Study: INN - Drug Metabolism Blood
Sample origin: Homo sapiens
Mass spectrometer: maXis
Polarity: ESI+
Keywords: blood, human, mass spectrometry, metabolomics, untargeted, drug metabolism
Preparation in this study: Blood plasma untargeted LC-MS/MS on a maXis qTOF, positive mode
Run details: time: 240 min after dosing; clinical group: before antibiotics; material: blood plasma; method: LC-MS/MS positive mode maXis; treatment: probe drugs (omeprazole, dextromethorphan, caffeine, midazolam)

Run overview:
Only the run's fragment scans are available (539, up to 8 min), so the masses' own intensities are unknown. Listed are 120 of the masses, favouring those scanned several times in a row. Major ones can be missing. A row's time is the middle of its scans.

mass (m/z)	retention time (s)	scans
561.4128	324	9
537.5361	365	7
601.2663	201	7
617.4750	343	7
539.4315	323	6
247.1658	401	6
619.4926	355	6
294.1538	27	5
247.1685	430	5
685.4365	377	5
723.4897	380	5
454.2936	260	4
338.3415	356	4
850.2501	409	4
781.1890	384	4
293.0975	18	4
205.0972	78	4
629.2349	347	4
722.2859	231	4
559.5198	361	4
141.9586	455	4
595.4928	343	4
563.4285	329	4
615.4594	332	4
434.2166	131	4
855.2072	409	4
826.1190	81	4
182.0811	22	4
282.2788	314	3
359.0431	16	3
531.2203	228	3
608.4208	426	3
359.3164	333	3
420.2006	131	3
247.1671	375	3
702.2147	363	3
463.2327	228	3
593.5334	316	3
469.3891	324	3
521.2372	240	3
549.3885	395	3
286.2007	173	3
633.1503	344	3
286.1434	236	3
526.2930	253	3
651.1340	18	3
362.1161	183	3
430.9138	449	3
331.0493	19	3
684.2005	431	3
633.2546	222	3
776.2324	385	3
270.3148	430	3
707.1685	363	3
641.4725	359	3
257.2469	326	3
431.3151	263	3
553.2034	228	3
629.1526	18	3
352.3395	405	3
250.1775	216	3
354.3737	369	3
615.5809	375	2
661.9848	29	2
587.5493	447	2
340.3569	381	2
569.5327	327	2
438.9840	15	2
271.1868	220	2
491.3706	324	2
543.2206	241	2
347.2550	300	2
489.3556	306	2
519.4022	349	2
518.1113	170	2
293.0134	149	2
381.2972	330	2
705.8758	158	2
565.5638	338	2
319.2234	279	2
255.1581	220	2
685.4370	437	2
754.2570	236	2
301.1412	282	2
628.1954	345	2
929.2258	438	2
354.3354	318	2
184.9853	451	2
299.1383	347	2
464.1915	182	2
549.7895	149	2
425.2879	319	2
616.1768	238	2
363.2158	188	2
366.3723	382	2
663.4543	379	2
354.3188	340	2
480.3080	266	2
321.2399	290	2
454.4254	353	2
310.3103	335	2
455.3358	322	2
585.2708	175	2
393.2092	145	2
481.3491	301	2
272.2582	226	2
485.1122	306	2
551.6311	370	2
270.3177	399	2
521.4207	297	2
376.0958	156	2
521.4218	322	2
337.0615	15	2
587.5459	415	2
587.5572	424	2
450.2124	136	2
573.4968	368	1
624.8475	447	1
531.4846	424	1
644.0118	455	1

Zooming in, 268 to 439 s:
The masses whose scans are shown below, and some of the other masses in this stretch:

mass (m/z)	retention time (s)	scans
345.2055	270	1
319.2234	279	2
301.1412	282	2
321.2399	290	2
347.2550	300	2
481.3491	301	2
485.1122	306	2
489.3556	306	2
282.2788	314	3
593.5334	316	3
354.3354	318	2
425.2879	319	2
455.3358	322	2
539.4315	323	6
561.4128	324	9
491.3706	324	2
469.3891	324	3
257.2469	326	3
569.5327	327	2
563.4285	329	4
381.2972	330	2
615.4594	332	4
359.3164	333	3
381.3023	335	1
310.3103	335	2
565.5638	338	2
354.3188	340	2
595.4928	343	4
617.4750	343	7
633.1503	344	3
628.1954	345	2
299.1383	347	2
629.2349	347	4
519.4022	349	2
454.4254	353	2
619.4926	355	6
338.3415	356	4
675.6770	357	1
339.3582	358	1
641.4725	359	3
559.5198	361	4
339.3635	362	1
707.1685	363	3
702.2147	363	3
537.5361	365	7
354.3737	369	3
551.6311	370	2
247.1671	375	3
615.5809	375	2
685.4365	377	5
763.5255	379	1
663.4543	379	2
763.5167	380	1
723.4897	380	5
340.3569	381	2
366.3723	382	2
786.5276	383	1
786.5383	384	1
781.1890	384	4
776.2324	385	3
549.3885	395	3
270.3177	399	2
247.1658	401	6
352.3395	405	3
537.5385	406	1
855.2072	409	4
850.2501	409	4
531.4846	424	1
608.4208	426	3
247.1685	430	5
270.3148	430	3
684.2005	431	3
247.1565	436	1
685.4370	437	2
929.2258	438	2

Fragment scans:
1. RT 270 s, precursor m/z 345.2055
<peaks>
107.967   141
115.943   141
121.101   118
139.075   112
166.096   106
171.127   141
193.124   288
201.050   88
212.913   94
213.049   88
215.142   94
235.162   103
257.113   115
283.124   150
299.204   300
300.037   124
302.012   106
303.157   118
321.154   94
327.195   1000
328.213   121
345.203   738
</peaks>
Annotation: Ion C21H29O4+, likely [M+H]+ of C21H28O4; structure open.
Structure candidates for C21H28O4 [M+H]+, most likely first: 11-Nor-9-carboxy-.DELTA.9-THC, CCCCCc1cc(O)c2c(c1)OC(C)(C)C1CCC(C(=O)O)=CC21 36%; other 64%

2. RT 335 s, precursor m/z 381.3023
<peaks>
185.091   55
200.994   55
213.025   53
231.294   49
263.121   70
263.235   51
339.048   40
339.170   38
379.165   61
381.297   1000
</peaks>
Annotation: Ion formula C21H42NaO4+; adduct and structure open. Another ion of the same compound would help confirm this.

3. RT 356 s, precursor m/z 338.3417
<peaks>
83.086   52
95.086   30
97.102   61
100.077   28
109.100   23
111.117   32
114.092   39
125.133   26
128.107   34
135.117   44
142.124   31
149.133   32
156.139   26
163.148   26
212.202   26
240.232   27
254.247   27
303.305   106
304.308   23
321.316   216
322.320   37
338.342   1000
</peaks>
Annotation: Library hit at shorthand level: FA 22:1 amide | C22H43NO | [M+H]+. (fatty acid amide)

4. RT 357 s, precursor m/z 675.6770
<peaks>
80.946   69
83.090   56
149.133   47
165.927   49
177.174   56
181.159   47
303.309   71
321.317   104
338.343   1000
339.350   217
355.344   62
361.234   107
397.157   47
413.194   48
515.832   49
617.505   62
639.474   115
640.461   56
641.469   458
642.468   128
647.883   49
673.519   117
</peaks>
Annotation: Elutes with scan 3, and together they fit one molecule, C22H43NO, as [M+H]+ there and [2M+H]+ here. The ion is then C44H87N2O2+.

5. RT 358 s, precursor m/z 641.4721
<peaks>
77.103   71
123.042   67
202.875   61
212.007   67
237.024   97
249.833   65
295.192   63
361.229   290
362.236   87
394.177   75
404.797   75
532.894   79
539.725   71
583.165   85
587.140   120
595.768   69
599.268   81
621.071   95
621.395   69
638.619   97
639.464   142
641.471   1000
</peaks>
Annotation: Tentative composition C40H65O6+. This scan alone may not settle the call.

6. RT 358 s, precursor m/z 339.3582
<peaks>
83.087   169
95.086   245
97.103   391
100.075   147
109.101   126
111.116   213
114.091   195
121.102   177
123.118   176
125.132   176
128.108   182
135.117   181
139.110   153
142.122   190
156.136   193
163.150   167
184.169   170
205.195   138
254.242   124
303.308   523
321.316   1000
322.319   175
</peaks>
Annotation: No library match. No formula scored well. By mass alone: 125.132 C9H17+, 123.118 C9H15+, 121.102 C9H13+, 111.116 C8H15+, 97.103 C7H13+.

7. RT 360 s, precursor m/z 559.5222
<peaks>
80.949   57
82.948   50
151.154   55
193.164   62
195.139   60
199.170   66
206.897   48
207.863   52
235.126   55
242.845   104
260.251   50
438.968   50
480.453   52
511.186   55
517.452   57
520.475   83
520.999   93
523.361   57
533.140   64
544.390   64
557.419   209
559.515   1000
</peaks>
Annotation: Tentative composition C34H68N2NaO2+. Another ion of the same compound would help confirm this.

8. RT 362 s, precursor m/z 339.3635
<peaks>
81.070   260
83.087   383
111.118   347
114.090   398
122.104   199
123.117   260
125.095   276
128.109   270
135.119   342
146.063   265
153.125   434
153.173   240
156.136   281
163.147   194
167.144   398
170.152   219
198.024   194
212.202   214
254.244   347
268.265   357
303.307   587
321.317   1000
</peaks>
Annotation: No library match. No formula scored well. By mass alone: 111.118 C8H15+, 83.087 C6H11+, 81.070 C6H9+.

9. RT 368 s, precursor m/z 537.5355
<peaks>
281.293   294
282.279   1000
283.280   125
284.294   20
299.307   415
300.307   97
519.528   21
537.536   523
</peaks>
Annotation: Tentatively N-[2-(hexadecanoylamino)ethyl]hexadecanamide, CCCCCCCCCCCCCCCC(=O)NCCNC(=O)CCCCCCCCCCCCCCC or a related isomer (C34H68N2O2, [M+H]+). Likely class: Fatty Acyls.

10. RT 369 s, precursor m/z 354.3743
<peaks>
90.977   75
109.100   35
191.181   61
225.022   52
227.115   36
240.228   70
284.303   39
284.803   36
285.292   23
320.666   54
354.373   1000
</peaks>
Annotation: Tentative composition C23H48NO+. This scan alone may not settle the call.

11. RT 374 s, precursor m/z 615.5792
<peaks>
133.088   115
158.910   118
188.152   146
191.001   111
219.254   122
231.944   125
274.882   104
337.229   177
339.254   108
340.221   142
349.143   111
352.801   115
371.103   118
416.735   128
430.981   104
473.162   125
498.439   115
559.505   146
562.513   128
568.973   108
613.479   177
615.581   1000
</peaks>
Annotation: Tentative composition C38H76N2NaO2+. Another ion of the same compound would help confirm this. Much of the strong signal is not assigned to this ion.

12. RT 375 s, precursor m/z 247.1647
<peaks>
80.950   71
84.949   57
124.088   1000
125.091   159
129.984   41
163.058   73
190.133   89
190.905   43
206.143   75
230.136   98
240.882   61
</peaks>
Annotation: Tentative composition C12H19N6+. This scan alone may not settle the call.

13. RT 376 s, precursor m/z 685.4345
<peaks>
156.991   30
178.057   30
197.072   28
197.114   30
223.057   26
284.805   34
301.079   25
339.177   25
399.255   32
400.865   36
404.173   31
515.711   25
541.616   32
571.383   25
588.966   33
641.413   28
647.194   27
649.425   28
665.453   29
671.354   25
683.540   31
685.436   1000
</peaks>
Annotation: Ion formula C42H63NaO4P+; adduct and structure open. Another ion of the same compound would help confirm this.

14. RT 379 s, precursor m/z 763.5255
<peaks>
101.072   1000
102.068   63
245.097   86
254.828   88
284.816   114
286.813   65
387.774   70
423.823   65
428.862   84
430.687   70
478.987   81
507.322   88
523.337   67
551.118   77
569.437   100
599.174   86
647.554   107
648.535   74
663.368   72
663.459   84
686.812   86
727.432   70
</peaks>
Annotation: Tentative composition C42H77NaO8P+. Another ion of the same compound would help confirm this.

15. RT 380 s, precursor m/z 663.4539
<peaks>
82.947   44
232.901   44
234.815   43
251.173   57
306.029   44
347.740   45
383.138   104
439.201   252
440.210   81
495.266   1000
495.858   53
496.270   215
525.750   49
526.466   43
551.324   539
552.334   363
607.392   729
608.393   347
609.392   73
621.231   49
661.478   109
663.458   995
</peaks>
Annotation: Tentative: Tris(2,4-di-tert-butylphenyl)phosphate (C42H63O4P, [M+H]+), CC(C)(C)c1ccc(OP(=O)(Oc2ccc(C(C)(C)C)cc2C(C)(C)C)Oc2ccc(C(C)(C)C)cc2C(C)(C)C)c(C(C)(C)C)c1, or a close isomer. Compound class: Organic acids and derivatives / Organic phosphoric acids and derivatives.

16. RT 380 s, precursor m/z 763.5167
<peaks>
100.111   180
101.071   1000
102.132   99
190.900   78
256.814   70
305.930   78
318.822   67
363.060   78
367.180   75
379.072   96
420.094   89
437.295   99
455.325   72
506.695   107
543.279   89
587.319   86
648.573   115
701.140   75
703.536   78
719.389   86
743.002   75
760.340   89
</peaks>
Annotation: Tentative composition C42H77NaO8P+. Another ion of the same compound would help confirm this. Much of the strong signal is not assigned to this ion.

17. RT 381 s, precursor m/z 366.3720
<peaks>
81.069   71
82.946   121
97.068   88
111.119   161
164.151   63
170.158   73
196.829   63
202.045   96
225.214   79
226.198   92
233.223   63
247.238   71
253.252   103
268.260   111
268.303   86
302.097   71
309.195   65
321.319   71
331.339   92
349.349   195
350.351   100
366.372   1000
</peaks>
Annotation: Tentative composition C24H48NO+. This scan alone may not settle the call.

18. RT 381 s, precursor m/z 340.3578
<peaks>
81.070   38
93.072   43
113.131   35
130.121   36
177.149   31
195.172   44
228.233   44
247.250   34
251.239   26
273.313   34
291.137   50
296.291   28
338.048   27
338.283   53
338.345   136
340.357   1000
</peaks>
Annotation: Tentative composition C22H46NO+. This scan alone may not settle the call.

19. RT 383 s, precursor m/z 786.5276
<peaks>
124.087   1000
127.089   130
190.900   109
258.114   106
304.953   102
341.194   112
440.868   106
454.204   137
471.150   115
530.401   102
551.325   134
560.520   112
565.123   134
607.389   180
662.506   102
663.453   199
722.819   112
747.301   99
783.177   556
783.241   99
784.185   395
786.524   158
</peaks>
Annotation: Tentative composition C42H77NO10P+. This scan alone may not settle the call.

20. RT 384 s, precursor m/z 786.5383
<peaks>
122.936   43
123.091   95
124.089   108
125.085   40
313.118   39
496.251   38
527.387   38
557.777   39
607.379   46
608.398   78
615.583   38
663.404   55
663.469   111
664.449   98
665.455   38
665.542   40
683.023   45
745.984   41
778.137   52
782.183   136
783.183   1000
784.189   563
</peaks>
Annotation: Tentative composition C42H77NO10P+. This scan alone may not settle the call. Much of the strong signal is not assigned to this ion.

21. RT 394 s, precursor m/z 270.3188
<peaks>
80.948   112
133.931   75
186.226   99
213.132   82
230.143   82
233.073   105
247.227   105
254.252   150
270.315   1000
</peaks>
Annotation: Tentative composition C18H40N+. This scan alone may not settle the call.

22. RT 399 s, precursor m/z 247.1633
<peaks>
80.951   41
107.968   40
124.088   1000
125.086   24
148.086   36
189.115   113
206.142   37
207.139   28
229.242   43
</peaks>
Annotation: Tentative composition C12H19N6+.

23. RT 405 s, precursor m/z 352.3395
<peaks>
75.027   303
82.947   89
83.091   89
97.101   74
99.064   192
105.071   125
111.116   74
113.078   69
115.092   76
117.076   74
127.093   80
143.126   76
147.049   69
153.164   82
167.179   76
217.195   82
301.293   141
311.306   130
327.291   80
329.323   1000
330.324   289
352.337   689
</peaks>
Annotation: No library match. No formula scored well. By mass alone: 111.116 C8H15+, 97.101 C7H13+.

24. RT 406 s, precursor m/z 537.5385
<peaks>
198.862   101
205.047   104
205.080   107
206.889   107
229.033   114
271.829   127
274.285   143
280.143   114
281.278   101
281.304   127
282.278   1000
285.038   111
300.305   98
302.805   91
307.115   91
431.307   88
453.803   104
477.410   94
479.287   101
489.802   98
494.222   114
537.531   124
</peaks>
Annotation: Tentative composition C34H69N2O2+.

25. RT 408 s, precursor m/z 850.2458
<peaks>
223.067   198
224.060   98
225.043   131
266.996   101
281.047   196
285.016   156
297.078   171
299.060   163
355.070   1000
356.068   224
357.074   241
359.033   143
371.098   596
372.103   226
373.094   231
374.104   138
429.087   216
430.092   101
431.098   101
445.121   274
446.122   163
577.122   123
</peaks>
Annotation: Reads as siloxane background ion. This scan alone may not settle the call.

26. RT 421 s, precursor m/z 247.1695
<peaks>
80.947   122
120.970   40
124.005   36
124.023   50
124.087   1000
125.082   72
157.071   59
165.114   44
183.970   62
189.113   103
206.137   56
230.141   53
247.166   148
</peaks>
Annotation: Tentative composition C12H19N6+. This scan alone may not settle the call.

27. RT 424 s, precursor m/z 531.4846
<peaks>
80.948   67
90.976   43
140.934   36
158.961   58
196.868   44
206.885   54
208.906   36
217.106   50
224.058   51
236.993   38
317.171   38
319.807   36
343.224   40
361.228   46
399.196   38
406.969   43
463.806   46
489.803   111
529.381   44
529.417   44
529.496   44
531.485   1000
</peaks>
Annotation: Ion formula C32H64N2NaO2+; adduct and structure open. Another ion of the same compound would help confirm this.

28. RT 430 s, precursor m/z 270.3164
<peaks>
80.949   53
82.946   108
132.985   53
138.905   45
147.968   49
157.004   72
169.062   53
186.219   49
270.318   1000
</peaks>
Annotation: Tentative composition C18H40N+.

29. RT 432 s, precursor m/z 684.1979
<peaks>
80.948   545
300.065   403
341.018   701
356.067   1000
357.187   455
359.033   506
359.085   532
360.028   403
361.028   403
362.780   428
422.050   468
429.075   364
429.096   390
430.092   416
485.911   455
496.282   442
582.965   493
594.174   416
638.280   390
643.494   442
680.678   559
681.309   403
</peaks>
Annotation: Reads as siloxane background ion. This scan alone may not settle the call.

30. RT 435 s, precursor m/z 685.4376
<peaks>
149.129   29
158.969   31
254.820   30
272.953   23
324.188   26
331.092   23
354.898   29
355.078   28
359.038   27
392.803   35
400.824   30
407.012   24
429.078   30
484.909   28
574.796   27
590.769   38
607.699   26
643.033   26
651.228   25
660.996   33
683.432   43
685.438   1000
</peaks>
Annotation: Reads as siloxane background ion. This scan alone may not settle the call.

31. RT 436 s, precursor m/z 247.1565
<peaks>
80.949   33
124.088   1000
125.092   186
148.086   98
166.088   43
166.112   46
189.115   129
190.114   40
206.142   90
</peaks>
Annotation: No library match. Ranked ion formulas (unconfirmed): C13H19N4O+ 0.08.

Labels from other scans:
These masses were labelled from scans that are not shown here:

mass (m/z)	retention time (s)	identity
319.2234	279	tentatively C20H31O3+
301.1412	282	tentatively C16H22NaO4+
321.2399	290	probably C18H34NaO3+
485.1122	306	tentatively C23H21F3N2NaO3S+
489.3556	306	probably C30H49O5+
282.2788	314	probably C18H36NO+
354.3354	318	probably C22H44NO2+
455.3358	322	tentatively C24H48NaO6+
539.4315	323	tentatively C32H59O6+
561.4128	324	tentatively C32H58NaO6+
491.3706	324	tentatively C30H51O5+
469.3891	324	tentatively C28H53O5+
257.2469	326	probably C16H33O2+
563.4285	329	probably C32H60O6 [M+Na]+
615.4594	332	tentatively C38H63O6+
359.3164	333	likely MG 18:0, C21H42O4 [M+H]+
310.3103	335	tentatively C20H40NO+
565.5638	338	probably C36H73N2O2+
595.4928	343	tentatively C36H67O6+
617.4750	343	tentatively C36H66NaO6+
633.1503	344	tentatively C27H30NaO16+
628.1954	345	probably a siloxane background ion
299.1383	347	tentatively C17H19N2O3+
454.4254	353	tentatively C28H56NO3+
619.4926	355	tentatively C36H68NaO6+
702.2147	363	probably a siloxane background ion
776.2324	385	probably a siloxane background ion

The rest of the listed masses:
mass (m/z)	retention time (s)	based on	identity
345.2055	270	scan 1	probably C21H28O4 [M+H]+
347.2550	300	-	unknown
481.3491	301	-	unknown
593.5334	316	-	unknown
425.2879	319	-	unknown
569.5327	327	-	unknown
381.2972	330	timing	probably [M+Na]+ of the molecule that gives 359.3164 (likely MG 18:0)
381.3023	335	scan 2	probably C21H42NaO4+
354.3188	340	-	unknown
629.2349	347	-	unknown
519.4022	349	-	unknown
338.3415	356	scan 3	putatively FA 22:1 amide, C22H43NO [M+H]+, usually a lab contaminant
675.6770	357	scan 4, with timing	probably [2M+H]+ of the molecule that gives 338.3415 (putatively FA 22:1 amide), usually a lab contaminant
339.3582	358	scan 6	unknown
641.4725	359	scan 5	tentatively C40H65O6+
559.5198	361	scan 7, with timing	probably [M+Na]+ of the molecule that gives 537.5361 (tentatively N-[2-(hexadecanoylamino)ethyl]hexadecanamide or an isomer), usually a lab contaminant
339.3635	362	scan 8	unknown
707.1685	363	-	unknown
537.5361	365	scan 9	tentatively N-[2-(hexadecanoylamino)ethyl]hexadecanamide or an isomer, C34H68N2O2 [M+H]+, usually a lab contaminant
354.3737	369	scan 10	tentatively C23H48NO+
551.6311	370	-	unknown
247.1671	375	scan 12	tentatively C12H19N6+
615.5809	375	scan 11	tentatively C38H76N2NaO2+ (the spectrum may be mixed)
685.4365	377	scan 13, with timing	probably [M+Na]+ of the molecule that gives 663.4543 (tentatively Tris(2,4-di-tert-butylphenyl)phosphate or an isomer), usually a lab contaminant
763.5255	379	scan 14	tentatively C42H77NaO8P+
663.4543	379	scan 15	tentatively Tris(2,4-di-tert-butylphenyl)phosphate or an isomer, C42H63O4P [M+H]+, usually a lab contaminant
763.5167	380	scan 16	tentatively C42H77NaO8P+ (the spectrum may be mixed)
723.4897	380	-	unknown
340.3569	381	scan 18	tentatively C22H46NO+
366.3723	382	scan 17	tentatively C24H48NO+
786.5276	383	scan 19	tentatively C42H77NO10P+
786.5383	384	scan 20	tentatively C42H77NO10P+ (the spectrum may be mixed)
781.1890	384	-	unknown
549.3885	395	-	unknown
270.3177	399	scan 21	tentatively C18H40N+
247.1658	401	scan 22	tentatively C12H19N6+
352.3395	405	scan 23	unknown
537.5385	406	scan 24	tentatively C34H69N2O2+
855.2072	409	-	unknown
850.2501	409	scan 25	probably a siloxane background ion
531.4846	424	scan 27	probably C32H64N2NaO2+
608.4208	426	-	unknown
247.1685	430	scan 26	tentatively C12H19N6+
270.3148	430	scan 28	tentatively C18H40N+
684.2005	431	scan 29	probably a siloxane background ion
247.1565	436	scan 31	unknown
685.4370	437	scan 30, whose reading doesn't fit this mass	unknown
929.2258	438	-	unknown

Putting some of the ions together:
- At 333 s, 2 masses probably come from one molecule, likely MG 18:0 (C21H42O4): 359.3164 [M+H]+ and 381.2972 [M+Na]+.
- At 356 s, 2 masses probably come from one molecule, putatively FA 22:1 amide (C22H43NO), usually a lab contaminant: 338.3415 [M+H]+ and 675.6770 [2M+H]+.
- At 365 s, 2 masses probably come from one molecule, tentatively N-[2-(hexadecanoylamino)ethyl]hexadecanamide or an isomer (C34H68N2O2), usually a lab contaminant: 537.5361 [M+H]+ and 559.5198 [M+Na]+.
- At 379 s, 2 masses probably come from one molecule, tentatively Tris(2,4-di-tert-butylphenyl)phosphate or an isomer (C42H63O4P), usually a lab contaminant: 663.4543 [M+H]+ and 685.4365 [M+Na]+.